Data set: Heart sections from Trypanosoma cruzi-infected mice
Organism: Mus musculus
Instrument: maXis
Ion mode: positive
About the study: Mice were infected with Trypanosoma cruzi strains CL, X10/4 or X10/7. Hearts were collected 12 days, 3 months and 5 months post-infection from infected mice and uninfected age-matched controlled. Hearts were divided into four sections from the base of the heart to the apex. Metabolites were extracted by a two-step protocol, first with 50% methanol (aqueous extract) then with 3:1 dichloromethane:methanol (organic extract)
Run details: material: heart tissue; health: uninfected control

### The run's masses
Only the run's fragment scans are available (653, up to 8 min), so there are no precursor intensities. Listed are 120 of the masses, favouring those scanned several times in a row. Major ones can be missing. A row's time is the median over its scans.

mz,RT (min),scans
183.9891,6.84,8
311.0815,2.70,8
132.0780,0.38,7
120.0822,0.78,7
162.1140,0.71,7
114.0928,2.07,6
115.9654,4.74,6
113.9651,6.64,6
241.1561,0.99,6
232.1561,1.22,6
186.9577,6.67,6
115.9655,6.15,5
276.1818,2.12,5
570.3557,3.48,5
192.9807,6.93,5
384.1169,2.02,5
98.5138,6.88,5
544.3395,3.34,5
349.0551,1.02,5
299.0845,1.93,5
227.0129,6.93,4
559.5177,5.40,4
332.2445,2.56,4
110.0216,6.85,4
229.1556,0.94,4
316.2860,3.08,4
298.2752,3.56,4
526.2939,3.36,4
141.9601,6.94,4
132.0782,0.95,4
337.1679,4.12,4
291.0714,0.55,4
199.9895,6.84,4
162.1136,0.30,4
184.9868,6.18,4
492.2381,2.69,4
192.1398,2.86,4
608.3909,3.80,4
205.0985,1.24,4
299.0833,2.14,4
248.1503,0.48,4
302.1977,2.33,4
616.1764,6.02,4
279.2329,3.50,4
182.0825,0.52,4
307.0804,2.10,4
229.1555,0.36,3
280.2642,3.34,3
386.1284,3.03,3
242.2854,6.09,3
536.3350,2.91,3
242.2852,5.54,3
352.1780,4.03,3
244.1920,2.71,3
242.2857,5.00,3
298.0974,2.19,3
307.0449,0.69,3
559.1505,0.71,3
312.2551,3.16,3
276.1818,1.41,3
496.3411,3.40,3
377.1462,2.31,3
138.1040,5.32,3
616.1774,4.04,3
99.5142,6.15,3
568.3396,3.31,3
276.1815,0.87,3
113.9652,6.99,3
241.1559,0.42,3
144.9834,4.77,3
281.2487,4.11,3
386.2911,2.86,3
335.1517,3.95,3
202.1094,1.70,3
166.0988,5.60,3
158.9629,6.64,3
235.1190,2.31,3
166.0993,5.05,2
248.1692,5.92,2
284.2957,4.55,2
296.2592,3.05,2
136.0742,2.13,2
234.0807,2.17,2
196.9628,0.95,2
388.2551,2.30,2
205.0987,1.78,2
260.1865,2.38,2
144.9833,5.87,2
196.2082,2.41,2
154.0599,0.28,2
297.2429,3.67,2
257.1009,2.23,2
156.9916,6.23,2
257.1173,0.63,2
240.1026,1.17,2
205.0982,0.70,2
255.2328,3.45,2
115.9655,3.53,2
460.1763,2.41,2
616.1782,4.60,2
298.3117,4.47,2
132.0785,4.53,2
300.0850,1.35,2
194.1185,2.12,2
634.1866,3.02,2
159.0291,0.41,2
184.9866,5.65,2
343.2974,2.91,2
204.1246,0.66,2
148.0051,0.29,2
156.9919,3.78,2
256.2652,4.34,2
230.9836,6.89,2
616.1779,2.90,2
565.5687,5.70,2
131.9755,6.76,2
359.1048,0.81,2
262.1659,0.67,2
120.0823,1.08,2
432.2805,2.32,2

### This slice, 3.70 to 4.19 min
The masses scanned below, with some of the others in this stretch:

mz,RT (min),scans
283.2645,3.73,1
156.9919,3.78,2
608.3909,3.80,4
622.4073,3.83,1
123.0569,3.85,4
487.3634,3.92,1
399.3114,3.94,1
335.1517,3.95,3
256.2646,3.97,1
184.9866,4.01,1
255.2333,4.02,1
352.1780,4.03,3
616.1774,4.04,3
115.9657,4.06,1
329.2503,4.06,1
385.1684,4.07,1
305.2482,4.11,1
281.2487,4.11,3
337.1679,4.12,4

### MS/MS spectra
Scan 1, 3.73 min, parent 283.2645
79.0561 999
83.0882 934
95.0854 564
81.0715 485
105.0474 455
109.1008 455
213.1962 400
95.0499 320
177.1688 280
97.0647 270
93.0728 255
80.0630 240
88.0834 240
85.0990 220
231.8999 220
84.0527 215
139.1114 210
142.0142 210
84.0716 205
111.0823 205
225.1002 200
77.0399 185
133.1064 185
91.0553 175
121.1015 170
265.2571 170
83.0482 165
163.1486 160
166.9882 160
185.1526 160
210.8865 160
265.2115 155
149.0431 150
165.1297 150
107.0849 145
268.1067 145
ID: Ion formula probably C18H35O2+. Some main peaks are unassigned, so the spectrum may be mixed.

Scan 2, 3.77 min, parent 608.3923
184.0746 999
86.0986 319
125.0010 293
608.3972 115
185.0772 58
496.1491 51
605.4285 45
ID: Tentatively the lipid PC 22:1;O (C30H58NO9P, [M+H]+).
Fragment ions: 86.0986 C5H12N+; 125.0010 C2H6O4P+; 184.0746 C5H15NO4P+; 608.3972 C30H59NO9P+ precursor

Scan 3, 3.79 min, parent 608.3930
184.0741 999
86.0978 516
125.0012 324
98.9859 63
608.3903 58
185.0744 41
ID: Tentatively the lipid PC 22:1;O (C30H58NO9P, [M+H]+).
Fragment ions: 86.0978 C5H12N+; 98.9859 H4O4P+; 125.0012 C2H6O4P+; 184.0741 C5H15NO4P+

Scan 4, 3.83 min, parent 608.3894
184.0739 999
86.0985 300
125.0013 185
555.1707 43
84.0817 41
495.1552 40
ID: Tentatively the lipid PC 22:1;O (C30H58NO9P, [M+H]+).
Fragment ions: 84.0817 C5H10N+; 86.0985 C5H12N+; 125.0013 C2H6O4P+; 184.0739 C5H15NO4P+

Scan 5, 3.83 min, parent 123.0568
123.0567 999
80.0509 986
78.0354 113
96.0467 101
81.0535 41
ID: Mass differences fit HCN to 96.0467, HNCO to 80.0509, CH3NO to 78.0354. By mass alone: 96.0467 C5H6NO+, 80.0509 C5H6N+, 78.0354 C5H4N+.

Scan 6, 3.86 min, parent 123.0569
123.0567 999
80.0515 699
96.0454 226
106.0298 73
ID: Mass differences fit HNCO to 80.0515. By mass alone: 80.0515 C5H6N+.

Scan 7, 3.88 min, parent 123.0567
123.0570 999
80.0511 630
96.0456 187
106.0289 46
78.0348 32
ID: [M+H]+ of C6H6N2O; best candidate, uncertain: Nicotinamide, NC(=O)c1cccnc1. This scan alone may not settle the call.
Fragment ions: 78.0348 C5H4N+ (CH3NO lost); 80.0511 C5H6N+ (HNCO lost); 96.0456 C5H6NO+ (HCN lost); 106.0289 C6H4NO+ (NH3 lost); 123.0570 C6H7N2O+ precursor
Possible structures for C6H6N2O [M+H]+ (probability): Nicotinamide, NC(=O)c1cccnc1: 0.50; other: 0.50

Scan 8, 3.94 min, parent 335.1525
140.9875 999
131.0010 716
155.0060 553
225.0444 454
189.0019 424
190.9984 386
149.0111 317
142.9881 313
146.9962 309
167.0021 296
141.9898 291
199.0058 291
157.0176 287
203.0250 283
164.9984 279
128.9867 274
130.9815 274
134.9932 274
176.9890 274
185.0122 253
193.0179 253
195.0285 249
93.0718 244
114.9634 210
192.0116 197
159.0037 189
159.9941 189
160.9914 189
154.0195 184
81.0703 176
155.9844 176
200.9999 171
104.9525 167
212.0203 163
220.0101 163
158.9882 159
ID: By mass alone: 93.0718 C7H9+.

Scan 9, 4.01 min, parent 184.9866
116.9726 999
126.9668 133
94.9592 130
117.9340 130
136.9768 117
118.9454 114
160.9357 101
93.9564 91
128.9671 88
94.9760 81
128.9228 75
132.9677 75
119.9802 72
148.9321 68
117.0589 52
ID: Reads as inorganic or metal-containing ion. This scan alone may not settle the call.

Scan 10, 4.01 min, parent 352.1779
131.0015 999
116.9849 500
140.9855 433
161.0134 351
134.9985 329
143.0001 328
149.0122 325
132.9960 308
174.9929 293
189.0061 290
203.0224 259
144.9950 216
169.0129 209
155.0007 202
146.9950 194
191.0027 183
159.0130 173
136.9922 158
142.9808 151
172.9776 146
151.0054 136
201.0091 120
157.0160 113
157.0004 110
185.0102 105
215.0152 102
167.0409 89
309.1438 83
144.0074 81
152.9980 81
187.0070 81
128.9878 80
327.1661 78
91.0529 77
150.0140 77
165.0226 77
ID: Reads as calcium adduct ion (CaC15H31NO4Na+).

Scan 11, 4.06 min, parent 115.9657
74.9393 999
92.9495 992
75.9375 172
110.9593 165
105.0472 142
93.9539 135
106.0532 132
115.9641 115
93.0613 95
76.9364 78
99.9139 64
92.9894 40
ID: Reads as inorganic or metal-containing ion.

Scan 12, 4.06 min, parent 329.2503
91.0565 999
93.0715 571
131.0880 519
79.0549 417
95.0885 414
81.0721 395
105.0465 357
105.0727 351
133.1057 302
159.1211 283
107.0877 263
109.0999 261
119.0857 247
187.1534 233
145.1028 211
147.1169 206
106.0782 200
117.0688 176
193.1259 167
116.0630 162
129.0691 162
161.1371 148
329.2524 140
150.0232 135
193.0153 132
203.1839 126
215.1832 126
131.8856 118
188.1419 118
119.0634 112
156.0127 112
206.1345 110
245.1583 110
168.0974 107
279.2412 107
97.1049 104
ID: Ion formula probably C22H33O2+.
Fragment ions: 79.0549 C6H7+; 81.0721 C6H9+; 91.0565 C7H7+; 93.0715 C7H9+; 107.0877 C8H11+; 119.0857 C9H11+; 131.0880 C10H11+ (C12H22O2 lost); 145.1028 C11H13+ (C11H20O2 lost); 147.1169 C11H15+ (C11H18O2 lost); 193.1259 C12H17O2+ (C10H16 lost); 215.1832 C16H23+ (C6H10O2 lost); 245.1583 C16H21O2+ (C6H12 lost); 329.2524 C22H33O2+ precursor
Possible structures for C22H32O2 [M+H]+ (probability): CC12CCC(O)CC1CCC1C2CCC23C(=O)C=CCC2CCC13: 0.15; CC12CCC(O)CC1CCC1C2CCC23CC=CC(=O)C2CCC13: 0.08; CC12CCC(O)CC1CCC1C2CCC23C=CC(=O)CC2CCC13: 0.06; CC12CCC(O)CC1CCC1C2CCC23CC(=O)C=CC2CCC13: 0.04; other: 0.67

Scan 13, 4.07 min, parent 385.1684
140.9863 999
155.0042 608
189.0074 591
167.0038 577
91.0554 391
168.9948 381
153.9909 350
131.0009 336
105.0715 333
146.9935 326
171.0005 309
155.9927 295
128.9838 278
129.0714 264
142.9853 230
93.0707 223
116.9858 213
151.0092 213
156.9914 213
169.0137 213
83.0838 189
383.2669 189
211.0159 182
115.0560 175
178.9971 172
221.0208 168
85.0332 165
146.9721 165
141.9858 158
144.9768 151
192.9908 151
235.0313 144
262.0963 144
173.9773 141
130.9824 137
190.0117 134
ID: By mass alone: 129.0714 C10H9+, 115.0560 C9H7+, 105.0715 C8H9+, 91.0554 C7H7+. Often a marker: 91.0554 (benzyl or tropylium); isomers are possible.

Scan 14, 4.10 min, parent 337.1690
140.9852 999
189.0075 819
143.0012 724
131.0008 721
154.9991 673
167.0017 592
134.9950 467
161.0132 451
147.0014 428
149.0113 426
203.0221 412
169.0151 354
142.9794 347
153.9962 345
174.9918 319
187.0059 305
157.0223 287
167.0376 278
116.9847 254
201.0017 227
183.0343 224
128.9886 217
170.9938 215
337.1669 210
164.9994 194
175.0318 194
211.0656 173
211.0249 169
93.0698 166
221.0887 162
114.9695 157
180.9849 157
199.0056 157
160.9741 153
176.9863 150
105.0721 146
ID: Reads as metal adduct ion. This scan alone may not settle the call.

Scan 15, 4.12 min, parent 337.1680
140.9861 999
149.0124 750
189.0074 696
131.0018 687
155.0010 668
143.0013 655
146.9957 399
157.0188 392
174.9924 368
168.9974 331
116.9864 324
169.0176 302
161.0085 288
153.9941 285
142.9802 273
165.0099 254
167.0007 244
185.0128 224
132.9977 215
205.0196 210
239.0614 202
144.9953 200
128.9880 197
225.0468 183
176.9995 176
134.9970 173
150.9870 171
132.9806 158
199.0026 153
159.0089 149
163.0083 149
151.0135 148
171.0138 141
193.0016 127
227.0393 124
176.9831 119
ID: Reads as metal adduct ion. This scan alone may not settle the call.

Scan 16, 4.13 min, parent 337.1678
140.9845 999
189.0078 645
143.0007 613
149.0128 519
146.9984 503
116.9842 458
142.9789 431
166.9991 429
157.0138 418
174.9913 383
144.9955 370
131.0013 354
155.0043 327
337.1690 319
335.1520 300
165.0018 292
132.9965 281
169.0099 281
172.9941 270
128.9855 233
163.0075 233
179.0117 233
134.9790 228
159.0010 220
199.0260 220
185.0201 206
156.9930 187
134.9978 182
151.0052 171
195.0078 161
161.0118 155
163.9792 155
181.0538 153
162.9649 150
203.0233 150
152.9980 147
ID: Reads as metal adduct ion. This scan alone may not settle the call.

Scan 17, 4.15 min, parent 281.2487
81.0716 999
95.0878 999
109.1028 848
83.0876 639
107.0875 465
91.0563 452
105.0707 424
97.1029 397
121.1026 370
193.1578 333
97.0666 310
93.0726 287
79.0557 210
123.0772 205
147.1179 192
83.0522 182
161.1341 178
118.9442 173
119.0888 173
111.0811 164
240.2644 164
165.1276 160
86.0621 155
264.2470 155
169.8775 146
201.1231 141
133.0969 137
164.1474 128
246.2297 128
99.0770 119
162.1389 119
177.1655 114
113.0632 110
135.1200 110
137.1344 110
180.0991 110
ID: Composition C18H33O2+; not identified further.
Fragment ions: 79.0557 C6H7+; 81.0716 C6H9+; 83.0876 C6H11+ (C12H22O2 lost); 91.0563 C7H7+; 95.0878 C7H11+ (C11H22O2 lost); 97.0666 C6H9O+ (C12H24O lost); 97.1029 C7H13+ (C11H20O2 lost); 105.0707 C8H9+; 107.0875 C8H11+ (C10H22O2 lost); 109.1028 C8H13+ (C10H20O2 lost); 111.0811 C7H11O+ (C11H22O lost); 121.1026 C9H13+ (C9H20O2 lost); 137.1344 C10H17+ (C8H16O2 lost); 147.1179 C11H15+; 165.1276 C11H17O+ (C7H16O lost); 177.1655 C13H21+ (C5H12O2 lost)

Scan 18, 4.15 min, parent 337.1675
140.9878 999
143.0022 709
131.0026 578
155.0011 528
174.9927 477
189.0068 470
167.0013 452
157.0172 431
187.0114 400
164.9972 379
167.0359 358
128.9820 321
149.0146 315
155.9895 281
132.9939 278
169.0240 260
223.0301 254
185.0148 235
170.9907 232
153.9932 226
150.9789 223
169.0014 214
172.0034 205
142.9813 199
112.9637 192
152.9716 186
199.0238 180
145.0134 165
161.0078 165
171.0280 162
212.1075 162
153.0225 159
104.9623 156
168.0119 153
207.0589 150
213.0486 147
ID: Reads as metal adduct ion. This scan alone may not settle the call.

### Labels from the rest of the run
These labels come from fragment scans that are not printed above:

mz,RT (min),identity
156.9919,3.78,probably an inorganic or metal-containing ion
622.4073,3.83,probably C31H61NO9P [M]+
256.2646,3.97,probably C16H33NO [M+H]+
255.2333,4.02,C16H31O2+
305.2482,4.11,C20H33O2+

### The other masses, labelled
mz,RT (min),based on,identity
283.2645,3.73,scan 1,tentatively C18H35O2+ (the spectrum may be mixed)
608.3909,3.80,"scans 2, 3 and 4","tentatively PC 22:1;O, C30H58NO9P [M+H]+"
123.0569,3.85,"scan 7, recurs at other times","tentatively Nicotinamide, C6H6N2O [M+H]+ (perhaps background, or a peak's tail)"
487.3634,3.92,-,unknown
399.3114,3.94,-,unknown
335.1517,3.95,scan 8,unknown
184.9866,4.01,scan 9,probably an inorganic or metal-containing ion
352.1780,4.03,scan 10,probably a calcium adduct ion
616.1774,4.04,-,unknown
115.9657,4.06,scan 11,probably an inorganic or metal-containing ion
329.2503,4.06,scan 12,tentatively C22H33O2+
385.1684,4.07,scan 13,unknown
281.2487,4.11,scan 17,C18H33O2+
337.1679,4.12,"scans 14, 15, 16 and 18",probably a metal adduct ion